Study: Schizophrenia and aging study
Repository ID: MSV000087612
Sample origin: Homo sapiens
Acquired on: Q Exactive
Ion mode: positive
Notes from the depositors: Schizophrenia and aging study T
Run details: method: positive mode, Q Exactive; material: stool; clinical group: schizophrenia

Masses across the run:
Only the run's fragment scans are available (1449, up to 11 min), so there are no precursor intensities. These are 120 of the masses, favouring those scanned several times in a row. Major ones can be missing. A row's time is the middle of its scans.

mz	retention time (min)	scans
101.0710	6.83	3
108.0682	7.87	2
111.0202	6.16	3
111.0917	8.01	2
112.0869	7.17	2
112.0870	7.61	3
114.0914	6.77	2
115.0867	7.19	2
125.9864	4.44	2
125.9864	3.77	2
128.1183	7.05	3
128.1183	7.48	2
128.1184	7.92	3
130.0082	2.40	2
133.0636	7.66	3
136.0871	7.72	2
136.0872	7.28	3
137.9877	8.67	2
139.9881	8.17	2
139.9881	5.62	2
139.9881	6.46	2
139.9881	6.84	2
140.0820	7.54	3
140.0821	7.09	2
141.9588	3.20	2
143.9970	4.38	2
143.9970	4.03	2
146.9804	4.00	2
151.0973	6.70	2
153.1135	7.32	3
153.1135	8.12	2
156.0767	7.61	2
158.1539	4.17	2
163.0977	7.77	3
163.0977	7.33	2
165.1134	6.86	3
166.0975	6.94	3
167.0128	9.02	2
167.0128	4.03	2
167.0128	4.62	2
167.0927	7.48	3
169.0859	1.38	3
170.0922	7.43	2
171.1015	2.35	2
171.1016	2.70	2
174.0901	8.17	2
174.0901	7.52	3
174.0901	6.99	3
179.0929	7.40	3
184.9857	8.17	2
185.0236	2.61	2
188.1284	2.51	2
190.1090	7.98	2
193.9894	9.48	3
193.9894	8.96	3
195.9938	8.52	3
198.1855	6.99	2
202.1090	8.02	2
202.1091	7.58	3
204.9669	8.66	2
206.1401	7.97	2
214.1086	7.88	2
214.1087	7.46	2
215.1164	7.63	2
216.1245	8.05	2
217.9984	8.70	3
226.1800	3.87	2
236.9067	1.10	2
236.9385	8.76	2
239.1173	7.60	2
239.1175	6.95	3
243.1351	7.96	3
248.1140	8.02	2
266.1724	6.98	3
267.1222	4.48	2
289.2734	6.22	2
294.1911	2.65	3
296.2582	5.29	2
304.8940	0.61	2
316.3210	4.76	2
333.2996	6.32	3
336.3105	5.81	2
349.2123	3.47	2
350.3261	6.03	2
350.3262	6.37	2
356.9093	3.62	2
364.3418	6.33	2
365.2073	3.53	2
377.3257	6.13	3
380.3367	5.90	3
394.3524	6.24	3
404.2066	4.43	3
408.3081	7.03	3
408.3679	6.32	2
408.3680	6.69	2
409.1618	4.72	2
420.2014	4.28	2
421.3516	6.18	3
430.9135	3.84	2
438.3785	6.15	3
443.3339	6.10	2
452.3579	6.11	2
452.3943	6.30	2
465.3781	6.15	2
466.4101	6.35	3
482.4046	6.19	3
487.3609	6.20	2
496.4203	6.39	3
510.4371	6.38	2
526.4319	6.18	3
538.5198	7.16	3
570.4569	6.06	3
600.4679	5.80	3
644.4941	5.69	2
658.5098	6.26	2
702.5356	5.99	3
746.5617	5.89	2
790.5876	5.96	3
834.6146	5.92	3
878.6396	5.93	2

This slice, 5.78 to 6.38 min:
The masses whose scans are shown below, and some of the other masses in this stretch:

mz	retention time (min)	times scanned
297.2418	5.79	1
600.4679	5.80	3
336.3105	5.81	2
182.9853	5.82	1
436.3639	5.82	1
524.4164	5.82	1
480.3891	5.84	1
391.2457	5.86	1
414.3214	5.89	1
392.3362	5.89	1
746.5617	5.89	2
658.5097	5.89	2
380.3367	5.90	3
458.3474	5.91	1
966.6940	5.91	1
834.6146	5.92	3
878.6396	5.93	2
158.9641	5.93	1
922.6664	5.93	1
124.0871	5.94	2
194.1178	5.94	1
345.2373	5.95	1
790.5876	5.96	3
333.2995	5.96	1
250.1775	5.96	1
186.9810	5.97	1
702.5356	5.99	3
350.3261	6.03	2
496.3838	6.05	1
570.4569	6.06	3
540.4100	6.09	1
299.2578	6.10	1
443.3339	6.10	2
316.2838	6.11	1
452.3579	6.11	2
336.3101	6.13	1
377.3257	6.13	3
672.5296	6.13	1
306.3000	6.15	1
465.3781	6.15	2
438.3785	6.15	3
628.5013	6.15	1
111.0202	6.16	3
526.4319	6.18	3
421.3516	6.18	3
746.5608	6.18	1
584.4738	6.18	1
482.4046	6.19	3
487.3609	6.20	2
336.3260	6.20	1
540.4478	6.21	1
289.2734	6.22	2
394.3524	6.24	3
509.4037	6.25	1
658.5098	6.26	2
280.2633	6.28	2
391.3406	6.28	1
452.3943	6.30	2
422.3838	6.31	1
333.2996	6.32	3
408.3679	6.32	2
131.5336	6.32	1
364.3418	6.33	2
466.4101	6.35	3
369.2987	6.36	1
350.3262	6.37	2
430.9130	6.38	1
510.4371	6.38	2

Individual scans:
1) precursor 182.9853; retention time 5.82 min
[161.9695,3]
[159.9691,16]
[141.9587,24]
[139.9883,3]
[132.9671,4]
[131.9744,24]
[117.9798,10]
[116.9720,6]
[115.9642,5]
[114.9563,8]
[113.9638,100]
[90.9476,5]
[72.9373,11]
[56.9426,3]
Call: Reads as inorganic or metal-containing ion.

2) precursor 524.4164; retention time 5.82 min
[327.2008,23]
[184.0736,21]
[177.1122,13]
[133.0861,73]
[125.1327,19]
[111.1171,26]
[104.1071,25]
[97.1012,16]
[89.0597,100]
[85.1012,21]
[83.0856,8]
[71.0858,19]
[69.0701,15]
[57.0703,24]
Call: Ion formula probably C27H58NO8+. This scan alone may not settle the call.

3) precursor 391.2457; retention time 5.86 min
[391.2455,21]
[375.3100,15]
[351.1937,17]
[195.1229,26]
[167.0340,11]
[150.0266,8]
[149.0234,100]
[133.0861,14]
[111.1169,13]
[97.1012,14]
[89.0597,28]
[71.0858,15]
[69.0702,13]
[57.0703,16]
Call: Ion formula probably C21H36NaO5+. This ion alone may not settle the call.

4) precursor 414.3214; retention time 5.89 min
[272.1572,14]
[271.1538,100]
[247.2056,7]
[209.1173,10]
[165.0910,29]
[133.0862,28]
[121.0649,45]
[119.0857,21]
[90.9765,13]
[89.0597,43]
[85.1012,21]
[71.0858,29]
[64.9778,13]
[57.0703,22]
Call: Tentatively nonoxynol 4, CCCCCCCCCc1ccc(OCCOCCOCCOCCO)cc1 or a related isomer (C23H40O5, [M+NH4]+).

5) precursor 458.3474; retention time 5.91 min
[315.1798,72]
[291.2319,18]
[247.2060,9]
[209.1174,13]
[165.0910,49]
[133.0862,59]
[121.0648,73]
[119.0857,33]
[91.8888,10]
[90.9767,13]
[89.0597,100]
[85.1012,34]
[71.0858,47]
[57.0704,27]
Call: Tentatively CCCCCCCCCc1ccc(OCCOCCOCCOCCOCCO)cc1 or a related isomer (C25H44O6, [M+NH4]+).
Candidates for C25H44O6 [M+NH4]+, with the chance of each: 0.17 CCCCCCCCCc1ccc(OCCOCCOCCOCCOCCO)cc1; 0.13 CCCCCCC(C)(C)c1ccc(OCCOCCOCCOCCOCCO)cc1; 0.70 none of these

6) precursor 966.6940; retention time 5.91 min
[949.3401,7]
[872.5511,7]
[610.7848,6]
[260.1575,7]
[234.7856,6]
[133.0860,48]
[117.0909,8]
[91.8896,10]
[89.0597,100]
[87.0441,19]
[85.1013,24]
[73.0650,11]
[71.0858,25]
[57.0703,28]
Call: Tentatively CCCCCCCCCCCCCOCCOCCOCCOCCOCCOCCOCCOCCOCCOCCOCCOCCOCCOCCOCCOCCOCCO or a related isomer (C47H96O18, [M+NH4]+).
Candidates for C47H96O18 [M+NH4]+, with the chance of each: 0.28 CCCCCCCCCCCCCOCCOCCOCCOCCOCCOCCOCCOCCOCCOCCOCCOCCOCCOCCOCCOCCOCCO; 0.15 CC(C)CCCCCCCCCCOCCOCCOCCOCCOCCOCCOCCOCCOCCOCCOCCOCCOCCOCCOCCOCCOCCO; 0.57 none of these

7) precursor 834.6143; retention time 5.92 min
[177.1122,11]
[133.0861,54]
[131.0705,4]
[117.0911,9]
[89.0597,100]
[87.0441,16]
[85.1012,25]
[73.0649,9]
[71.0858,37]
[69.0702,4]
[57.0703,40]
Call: C41H88NO15+; most likely C41H84O15 as [M+NH4]+. No structure assigned.
Candidates for C41H84O15 [M+NH4]+, with the chance of each: 0.28 CCCCCCCCCCCCCOCCOCCOCCOCCOCCOCCOCCOCCOCCOCCOCCOCCOCCOCCO; 0.06 CC(C)CCCCCCCCCCOCCOCCOCCOCCOCCOCCOCCOCCOCCOCCOCCOCCOCCOCCO; 0.66 none of these

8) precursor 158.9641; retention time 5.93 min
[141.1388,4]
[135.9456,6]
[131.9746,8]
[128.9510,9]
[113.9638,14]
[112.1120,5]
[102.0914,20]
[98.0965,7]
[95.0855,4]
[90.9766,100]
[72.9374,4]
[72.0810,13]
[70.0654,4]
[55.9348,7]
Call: Reads as salt cluster ion. This scan alone may not settle the call.

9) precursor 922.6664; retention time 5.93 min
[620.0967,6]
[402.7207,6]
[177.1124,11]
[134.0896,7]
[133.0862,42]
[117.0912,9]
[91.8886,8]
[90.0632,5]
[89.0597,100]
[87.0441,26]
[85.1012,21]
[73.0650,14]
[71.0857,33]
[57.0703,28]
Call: Tentatively CCCCCCCCCCCCCOCCOCCOCCOCCOCCOCCOCCOCCOCCOCCOCCOCCOCCOCCOCCOCCO or a related isomer (C45H92O17, [M+NH4]+).
Candidates for C45H92O17 [M+NH4]+, with the chance of each: 0.33 CCCCCCCCCCCCCOCCOCCOCCOCCOCCOCCOCCOCCOCCOCCOCCOCCOCCOCCOCCOCCO; 0.09 CC(C)CCCCCCCCCCOCCOCCOCCOCCOCCOCCOCCOCCOCCOCCOCCOCCOCCOCCOCCOCCO; 0.58 none of these

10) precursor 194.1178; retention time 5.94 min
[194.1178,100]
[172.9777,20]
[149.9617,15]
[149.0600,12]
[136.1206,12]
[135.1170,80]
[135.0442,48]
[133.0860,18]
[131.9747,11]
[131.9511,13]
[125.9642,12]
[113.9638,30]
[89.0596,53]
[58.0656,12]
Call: Ion formula probably C11H16NO2+.

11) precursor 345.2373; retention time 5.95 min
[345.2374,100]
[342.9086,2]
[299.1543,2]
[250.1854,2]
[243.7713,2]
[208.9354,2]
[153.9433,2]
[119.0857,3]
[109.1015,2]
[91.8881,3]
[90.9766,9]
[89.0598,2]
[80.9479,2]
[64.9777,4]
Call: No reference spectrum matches. Formula: undetermined. Low-mass fragments fit 119.0857 C9H11+, 109.1015 C8H13+, 89.0598 C4H9O2+.

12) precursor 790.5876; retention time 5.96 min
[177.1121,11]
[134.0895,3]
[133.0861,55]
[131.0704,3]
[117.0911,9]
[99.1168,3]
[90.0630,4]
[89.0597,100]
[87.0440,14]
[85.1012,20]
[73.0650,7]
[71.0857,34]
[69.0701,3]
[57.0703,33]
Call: C39H84NO14+; most likely C39H80O14 as [M+NH4]+. No structure assigned.
Candidates for C39H80O14 [M+NH4]+, with the chance of each: 0.26 CCCCCCCCCCCCCOCCOCCOCCOCCOCCOCCOCCOCCOCCOCCOCCOCCOCCO; 0.05 CC(C)CCCCCCCCCCOCCOCCOCCOCCOCCOCCOCCOCCOCCOCCOCCOCCOCCO; 0.69 none of these

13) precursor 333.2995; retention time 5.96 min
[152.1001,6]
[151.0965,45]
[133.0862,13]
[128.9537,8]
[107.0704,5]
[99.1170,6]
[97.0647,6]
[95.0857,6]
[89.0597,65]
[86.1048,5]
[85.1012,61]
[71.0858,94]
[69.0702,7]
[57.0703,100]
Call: Tentatively 2-[2-(2-tridecoxyethoxy)ethoxy]ethanol, CCCCCCCCCCCCCOCCOCCOCCO or a related isomer (C19H40O4, [M+H]+). Likely class: Organooxygen compounds.

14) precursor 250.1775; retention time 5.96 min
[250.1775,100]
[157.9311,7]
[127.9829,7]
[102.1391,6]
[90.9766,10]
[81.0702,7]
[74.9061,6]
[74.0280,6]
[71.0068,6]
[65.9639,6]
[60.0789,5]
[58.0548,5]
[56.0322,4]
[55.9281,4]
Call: Ion formula C13H25NNaO2+; adduct and structure open. This ion alone may not settle the call.

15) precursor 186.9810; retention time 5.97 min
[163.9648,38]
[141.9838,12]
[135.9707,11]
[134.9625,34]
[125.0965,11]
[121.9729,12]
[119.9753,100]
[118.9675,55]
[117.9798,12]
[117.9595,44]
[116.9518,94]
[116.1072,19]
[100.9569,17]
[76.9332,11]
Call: Reads as inorganic or metal-containing ion.

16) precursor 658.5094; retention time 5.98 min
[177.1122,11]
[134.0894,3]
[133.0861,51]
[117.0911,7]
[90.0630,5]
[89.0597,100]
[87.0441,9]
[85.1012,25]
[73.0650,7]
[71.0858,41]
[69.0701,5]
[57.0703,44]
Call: Tentatively C13-Alcohol-10-ethoxylate, CCCCCCCCCCCCCOCCOCCOCCOCCOCCOCCOCCOCCOCCOCCO or a related isomer (C33H68O11, [M+NH4]+).
Candidates for C33H68O11 [M+NH4]+, with the chance of each: 0.38 C13-Alcohol-10-ethoxylate, CCCCCCCCCCCCCOCCOCCOCCOCCOCCOCCOCCOCCOCCOCCO; 0.04 CC(C)CCCCCCCCCCOCCOCCOCCOCCOCCOCCOCCOCCOCCOCCO; 0.58 none of these

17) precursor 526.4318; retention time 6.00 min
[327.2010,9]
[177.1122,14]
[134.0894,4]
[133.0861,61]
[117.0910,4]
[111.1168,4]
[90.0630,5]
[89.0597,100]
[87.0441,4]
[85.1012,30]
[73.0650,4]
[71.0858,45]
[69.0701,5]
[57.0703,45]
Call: Tentatively CCCCCCCCCCCCCOCCOCCOCCOCCOCCOCCOCCO or a related isomer (C27H56O8, [M+NH4]+). Likely class: Organooxygen compounds.

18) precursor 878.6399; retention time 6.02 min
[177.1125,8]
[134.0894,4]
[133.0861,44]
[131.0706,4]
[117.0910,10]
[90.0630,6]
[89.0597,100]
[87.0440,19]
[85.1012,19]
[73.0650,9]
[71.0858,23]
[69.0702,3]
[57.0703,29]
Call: Tentatively CCCCCCCCCCCCCOCCOCCOCCOCCOCCOCCOCCOCCOCCOCCOCCOCCOCCOCCOCCO or a related isomer (C43H88O16, [M+NH4]+). Likely class: Organooxygen compounds.
Candidates for C43H88O16 [M+NH4]+, with the chance of each: 0.28 CCCCCCCCCCCCCOCCOCCOCCOCCOCCOCCOCCOCCOCCOCCOCCOCCOCCOCCOCCO; 0.07 CC(C)CCCCCCCCCCOCCOCCOCCOCCOCCOCCOCCOCCOCCOCCOCCOCCOCCOCCOCCO; 0.65 none of these

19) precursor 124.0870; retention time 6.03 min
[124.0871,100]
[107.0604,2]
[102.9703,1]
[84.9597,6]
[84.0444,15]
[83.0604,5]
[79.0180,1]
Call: Ion formula probably C6H10N3+.

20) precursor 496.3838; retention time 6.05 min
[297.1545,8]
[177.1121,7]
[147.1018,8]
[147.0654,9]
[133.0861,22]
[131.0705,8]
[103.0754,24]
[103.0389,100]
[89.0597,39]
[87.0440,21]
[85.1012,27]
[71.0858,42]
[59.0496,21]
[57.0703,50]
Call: Tentatively CCCCCCCCCCCCCOCCOCCOCCOCCOCCOCC(=O)O or a related isomer (C25H50O8, [M+NH4]+).

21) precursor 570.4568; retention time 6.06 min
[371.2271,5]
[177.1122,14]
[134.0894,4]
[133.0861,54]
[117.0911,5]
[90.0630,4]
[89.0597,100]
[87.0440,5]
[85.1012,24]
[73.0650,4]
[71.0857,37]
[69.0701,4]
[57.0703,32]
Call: Tentatively CCCCCCCCCCCCCOCCOCCOCCOCCOCCOCCOCCOCCO or a related isomer (C29H60O9, [M+NH4]+).
Candidates for C29H60O9 [M+NH4]+, with the chance of each: 0.41 CCCCCCCCCCCCCOCCOCCOCCOCCOCCOCCOCCOCCO; 0.10 CC(C)CCCCCCCCCCOCCOCCOCCOCCOCCOCCOCCOCCO; 0.49 none of these

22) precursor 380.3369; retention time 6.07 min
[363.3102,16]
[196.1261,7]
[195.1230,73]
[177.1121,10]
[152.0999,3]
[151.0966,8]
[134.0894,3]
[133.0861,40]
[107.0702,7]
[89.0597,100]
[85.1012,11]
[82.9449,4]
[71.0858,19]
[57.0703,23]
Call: Tentatively 3,6,9,12-Tetraoxatetracosan-1-ol, CCCCCCCCCCCCOCCOCCOCCOCCO or a related isomer (C20H42O5, [M+NH4]+).

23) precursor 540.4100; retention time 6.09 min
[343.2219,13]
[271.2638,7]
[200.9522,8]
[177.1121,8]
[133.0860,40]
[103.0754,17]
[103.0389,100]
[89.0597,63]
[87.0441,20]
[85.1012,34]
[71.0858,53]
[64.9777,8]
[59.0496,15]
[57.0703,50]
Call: Tentatively CCCCCCCCCCCCCOCCOCCOCCOCCOCCOCCOCC(=O)O or a related isomer (C27H54O9, [M+NH4]+).

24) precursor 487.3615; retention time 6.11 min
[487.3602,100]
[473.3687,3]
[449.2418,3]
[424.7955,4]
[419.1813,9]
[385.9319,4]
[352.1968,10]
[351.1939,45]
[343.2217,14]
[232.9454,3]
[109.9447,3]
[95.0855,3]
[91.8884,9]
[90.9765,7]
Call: Ion formula probably C25H52NaO7+. This ion alone may not settle the call.

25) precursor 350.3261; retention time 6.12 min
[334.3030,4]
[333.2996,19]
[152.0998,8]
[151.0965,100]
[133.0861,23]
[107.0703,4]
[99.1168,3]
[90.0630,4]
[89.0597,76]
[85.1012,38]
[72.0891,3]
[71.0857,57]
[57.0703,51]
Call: Appears at about the same time as scan 13, and the two masses fit one molecule, C19H40O4, as [M+H]+ there and [M+NH4]+ here. Tentatively 2-[2-(2-tridecoxyethoxy)ethoxy]ethanol, CCCCCCCCCCCCCOCCOCCOCCO or a related isomer (C19H40O4, [M+NH4]+).

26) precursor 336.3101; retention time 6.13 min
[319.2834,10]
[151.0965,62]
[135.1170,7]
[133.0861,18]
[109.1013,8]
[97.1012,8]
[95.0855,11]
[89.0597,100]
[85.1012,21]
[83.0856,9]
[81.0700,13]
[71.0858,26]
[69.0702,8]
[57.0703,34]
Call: [M+NH4]+ of C18H38O4; probably Triethylene Glycol Monododecyl Ether, CCCCCCCCCCCCOCCOCCOCCO or a near isomer.

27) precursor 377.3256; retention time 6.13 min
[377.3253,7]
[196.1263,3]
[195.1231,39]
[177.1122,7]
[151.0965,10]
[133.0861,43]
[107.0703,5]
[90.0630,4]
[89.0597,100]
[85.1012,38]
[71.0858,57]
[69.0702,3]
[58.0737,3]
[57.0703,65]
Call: Tentatively 2-[2-[2-(2-tridecoxyethoxy)ethoxy]ethoxy]ethanol, CCCCCCCCCCCCCOCCOCCOCCOCCO or a related isomer (C21H44O5, [M+H]+). Likely class: Organooxygen compounds.

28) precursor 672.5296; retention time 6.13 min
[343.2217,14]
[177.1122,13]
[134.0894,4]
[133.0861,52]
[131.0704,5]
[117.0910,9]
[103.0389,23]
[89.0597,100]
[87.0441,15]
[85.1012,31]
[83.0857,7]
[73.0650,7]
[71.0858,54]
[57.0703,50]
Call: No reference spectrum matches. Formula: undetermined. Low-mass fragments fit 133.0861 C6H13O3+, 89.0597 C4H9O2+, 85.1012 C6H13+, 71.0858 C5H11+, 57.0703 C4H9+.

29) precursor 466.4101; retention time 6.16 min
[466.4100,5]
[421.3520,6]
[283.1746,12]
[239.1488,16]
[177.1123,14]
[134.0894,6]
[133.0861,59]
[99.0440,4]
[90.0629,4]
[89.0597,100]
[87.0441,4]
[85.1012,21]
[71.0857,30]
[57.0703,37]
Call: Tentatively CCCCCCCCCCCCCCCOCCOCCOCCOCCOCCO or a related isomer (C25H52O6, [M+NH4]+).

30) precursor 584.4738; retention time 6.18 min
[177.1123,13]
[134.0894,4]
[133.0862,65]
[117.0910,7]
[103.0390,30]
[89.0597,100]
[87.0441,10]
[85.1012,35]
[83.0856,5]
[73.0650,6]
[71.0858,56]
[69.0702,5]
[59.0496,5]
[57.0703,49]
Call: Tentatively CCCCCCCCCCCCCCOCCOCCOCCOCCOCCOCCOCCOCCO or a related isomer (C30H62O9, [M+NH4]+). Likely class: Organooxygen compounds.

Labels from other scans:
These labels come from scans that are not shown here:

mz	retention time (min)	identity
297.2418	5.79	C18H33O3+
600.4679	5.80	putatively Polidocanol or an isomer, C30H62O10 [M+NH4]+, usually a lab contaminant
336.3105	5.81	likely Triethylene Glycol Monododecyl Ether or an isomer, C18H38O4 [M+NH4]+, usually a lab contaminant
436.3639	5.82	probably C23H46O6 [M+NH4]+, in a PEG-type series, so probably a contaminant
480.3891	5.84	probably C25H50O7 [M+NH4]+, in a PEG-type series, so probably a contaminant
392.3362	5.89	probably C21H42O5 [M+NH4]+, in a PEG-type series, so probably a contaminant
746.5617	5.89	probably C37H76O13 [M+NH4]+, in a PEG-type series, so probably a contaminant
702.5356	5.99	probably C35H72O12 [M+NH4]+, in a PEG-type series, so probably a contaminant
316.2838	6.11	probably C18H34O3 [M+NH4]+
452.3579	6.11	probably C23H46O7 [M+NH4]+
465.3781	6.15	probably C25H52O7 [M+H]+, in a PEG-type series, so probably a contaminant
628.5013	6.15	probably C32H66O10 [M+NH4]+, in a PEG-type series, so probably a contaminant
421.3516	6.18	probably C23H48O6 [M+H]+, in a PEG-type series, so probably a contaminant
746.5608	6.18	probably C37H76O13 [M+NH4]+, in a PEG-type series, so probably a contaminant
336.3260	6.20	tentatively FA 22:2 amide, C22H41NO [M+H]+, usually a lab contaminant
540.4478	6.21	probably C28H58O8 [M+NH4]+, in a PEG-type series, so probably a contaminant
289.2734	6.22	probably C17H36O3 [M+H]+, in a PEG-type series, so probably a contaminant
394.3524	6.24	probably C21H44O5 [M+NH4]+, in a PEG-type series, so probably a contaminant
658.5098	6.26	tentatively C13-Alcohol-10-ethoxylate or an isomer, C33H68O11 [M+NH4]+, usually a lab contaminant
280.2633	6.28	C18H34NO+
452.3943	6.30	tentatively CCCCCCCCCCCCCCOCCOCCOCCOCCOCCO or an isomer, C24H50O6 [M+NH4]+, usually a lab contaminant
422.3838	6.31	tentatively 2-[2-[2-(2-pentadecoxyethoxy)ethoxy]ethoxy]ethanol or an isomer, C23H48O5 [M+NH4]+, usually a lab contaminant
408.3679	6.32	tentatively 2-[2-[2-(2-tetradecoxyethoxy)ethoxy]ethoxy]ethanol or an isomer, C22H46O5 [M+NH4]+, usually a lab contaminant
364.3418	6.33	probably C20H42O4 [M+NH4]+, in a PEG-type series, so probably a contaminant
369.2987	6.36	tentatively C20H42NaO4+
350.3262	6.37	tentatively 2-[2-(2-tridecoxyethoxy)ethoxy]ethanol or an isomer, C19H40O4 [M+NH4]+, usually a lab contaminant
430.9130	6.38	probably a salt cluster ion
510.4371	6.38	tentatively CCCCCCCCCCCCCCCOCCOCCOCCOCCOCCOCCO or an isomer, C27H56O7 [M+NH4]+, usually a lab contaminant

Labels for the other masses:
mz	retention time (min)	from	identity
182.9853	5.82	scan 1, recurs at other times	probably an inorganic or metal-containing ion (perhaps background, or a peak's tail)
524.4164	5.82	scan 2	tentatively C27H58NO8+, in a PEG-type series, so probably a contaminant
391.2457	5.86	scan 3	tentatively C21H36NaO5+
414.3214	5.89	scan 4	tentatively nonoxynol 4 or an isomer, C23H40O5 [M+NH4]+, usually a lab contaminant
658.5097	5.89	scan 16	tentatively C13-Alcohol-10-ethoxylate or an isomer, C33H68O11 [M+NH4]+, usually a lab contaminant
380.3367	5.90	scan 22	tentatively 3,6,9,12-Tetraoxatetracosan-1-ol or an isomer, C20H42O5 [M+NH4]+, usually a lab contaminant
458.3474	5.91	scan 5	tentatively CCCCCCCCCc1ccc(OCCOCCOCCOCCOCCO)cc1 or an isomer, C25H44O6 [M+NH4]+, usually a lab contaminant
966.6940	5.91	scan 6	tentatively CCCCCCCCCCCCCOCCOCCOCCOCCOCCOCCOCCOCCOCCOCCOCCOCCOCCOCCOCCOCCOCCO or an isomer, C47H96O18 [M+NH4]+, usually a lab contaminant
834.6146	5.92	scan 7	probably C41H84O15 [M+NH4]+, in a PEG-type series, so probably a contaminant
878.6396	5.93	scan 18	tentatively CCCCCCCCCCCCCOCCOCCOCCOCCOCCOCCOCCOCCOCCOCCOCCOCCOCCOCCOCCO or an isomer, C43H88O16 [M+NH4]+, usually a lab contaminant
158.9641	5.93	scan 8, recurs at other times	probably a salt cluster ion (perhaps background, or a peak's tail)
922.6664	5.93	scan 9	tentatively CCCCCCCCCCCCCOCCOCCOCCOCCOCCOCCOCCOCCOCCOCCOCCOCCOCCOCCOCCOCCO or an isomer, C45H92O17 [M+NH4]+, usually a lab contaminant
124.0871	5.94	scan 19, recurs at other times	tentatively C6H10N3+ (perhaps background, or a peak's tail)
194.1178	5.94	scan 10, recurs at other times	tentatively C11H16NO2+ (perhaps background, or a peak's tail)
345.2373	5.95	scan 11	not assigned
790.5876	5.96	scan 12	probably C39H80O14 [M+NH4]+, in a PEG-type series, so probably a contaminant
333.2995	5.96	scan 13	tentatively 2-[2-(2-tridecoxyethoxy)ethoxy]ethanol or an isomer, C19H40O4 [M+H]+, usually a lab contaminant
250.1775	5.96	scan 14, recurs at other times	probably C13H25NNaO2+ (perhaps background, or a peak's tail)
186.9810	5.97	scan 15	probably an inorganic or metal-containing ion
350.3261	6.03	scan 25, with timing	probably [M+NH4]+ of the molecule that gives 333.2995 (tentatively 2-[2-(2-tridecoxyethoxy)ethoxy]ethanol or an isomer), usually a lab contaminant
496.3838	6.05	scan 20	tentatively CCCCCCCCCCCCCOCCOCCOCCOCCOCCOCC(=O)O or an isomer, C25H50O8 [M+NH4]+, usually a lab contaminant
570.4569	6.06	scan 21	tentatively CCCCCCCCCCCCCOCCOCCOCCOCCOCCOCCOCCOCCO or an isomer, C29H60O9 [M+NH4]+, usually a lab contaminant
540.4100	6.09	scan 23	tentatively CCCCCCCCCCCCCOCCOCCOCCOCCOCCOCCOCC(=O)O or an isomer, C27H54O9 [M+NH4]+, usually a lab contaminant
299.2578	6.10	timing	probably [M+H]+ of the molecule that gives 316.2838 (C18H34O3)
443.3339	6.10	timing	probably [M+Na]+ of the molecule that gives 421.3516 (C23H48O6), in a PEG-type series, so probably a contaminant
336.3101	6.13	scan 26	likely Triethylene Glycol Monododecyl Ether or an isomer, C18H38O4 [M+NH4]+, usually a lab contaminant
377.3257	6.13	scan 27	tentatively 2-[2-[2-(2-tridecoxyethoxy)ethoxy]ethoxy]ethanol or an isomer, C21H44O5 [M+H]+, usually a lab contaminant
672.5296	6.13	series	likely an ethoxylated polymer, in a series with steps of C2H4O
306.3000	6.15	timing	probably [M+NH4]+ of the molecule that gives 289.2734 (C17H36O3), in a PEG-type series, so probably a contaminant
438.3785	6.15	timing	probably [M+NH4]+ of the molecule that gives 421.3516 (C23H48O6), in a PEG-type series, so probably a contaminant
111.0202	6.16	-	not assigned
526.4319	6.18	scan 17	tentatively CCCCCCCCCCCCCOCCOCCOCCOCCOCCOCCOCCO or an isomer, C27H56O8 [M+NH4]+, usually a lab contaminant
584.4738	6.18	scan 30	tentatively CCCCCCCCCCCCCCOCCOCCOCCOCCOCCOCCOCCOCCO or an isomer, C30H62O9 [M+NH4]+, usually a lab contaminant
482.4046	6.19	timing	probably [M+NH4]+ of the molecule that gives 465.3781 (C25H52O7), in a PEG-type series, so probably a contaminant
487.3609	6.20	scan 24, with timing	probably [M+Na]+ of the molecule that gives 465.3781 (C25H52O7), in a PEG-type series, so probably a contaminant
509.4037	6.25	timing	probably [M+H]+ of the molecule that gives 526.4319 (tentatively CCCCCCCCCCCCCOCCOCCOCCOCCOCCOCCOCCO or an isomer), usually a lab contaminant
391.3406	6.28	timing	probably [M+H]+ of the molecule that gives 408.3679 (C22H46O5), usually a lab contaminant
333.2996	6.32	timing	probably [M+H]+ of the molecule that gives 350.3262 (tentatively 2-[2-(2-tridecoxyethoxy)ethoxy]ethanol or an isomer), usually a lab contaminant
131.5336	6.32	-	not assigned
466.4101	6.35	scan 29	tentatively CCCCCCCCCCCCCCCOCCOCCOCCOCCOCCO or an isomer, C25H52O6 [M+NH4]+, usually a lab contaminant

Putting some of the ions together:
- At 5.96 min, 2 masses probably come from one molecule, tentatively 2-[2-(2-tridecoxyethoxy)ethoxy]ethanol or an isomer (C19H40O4), usually a lab contaminant: 333.2995 [M+H]+ and 350.3261 [M+NH4]+.
- At 6.11 min, 2 masses probably come from one molecule, C18H34O3: 316.2838 [M+NH4]+ and 299.2578 [M+H]+.
- At 6.15 min, 3 masses probably come from one molecule, C25H52O7, in a PEG-type series, so probably a contaminant: 465.3781 [M+H]+, 487.3609 [M+Na]+ and 482.4046 [M+NH4]+.
- At 6.18 min, 2 masses probably come from one molecule, tentatively CCCCCCCCCCCCCOCCOCCOCCOCCOCCOCCOCCO or an isomer (C27H56O8), usually a lab contaminant: 526.4319 [M+NH4]+ and 509.4037 [M+H]+.
- At 6.18 min, 3 masses probably come from one molecule, C23H48O6, in a PEG-type series, so probably a contaminant: 421.3516 [M+H]+, 443.3339 [M+Na]+ and 438.3785 [M+NH4]+.
- At 6.22 min, 2 masses probably come from one molecule, C17H36O3, in a PEG-type series, so probably a contaminant: 289.2734 [M+H]+ and 306.3000 [M+NH4]+.
- At 6.32 min, 2 masses probably come from one molecule, tentatively 2-[2-[2-(2-tetradecoxyethoxy)ethoxy]ethoxy]ethanol or an isomer (C22H46O5), usually a lab contaminant: 408.3679 [M+NH4]+ and 391.3406 [M+H]+.
- At 6.37 min, 2 masses probably come from one molecule, tentatively 2-[2-(2-tridecoxyethoxy)ethoxy]ethanol or an isomer (C19H40O4), usually a lab contaminant: 350.3262 [M+NH4]+ and 333.2996 [M+H]+.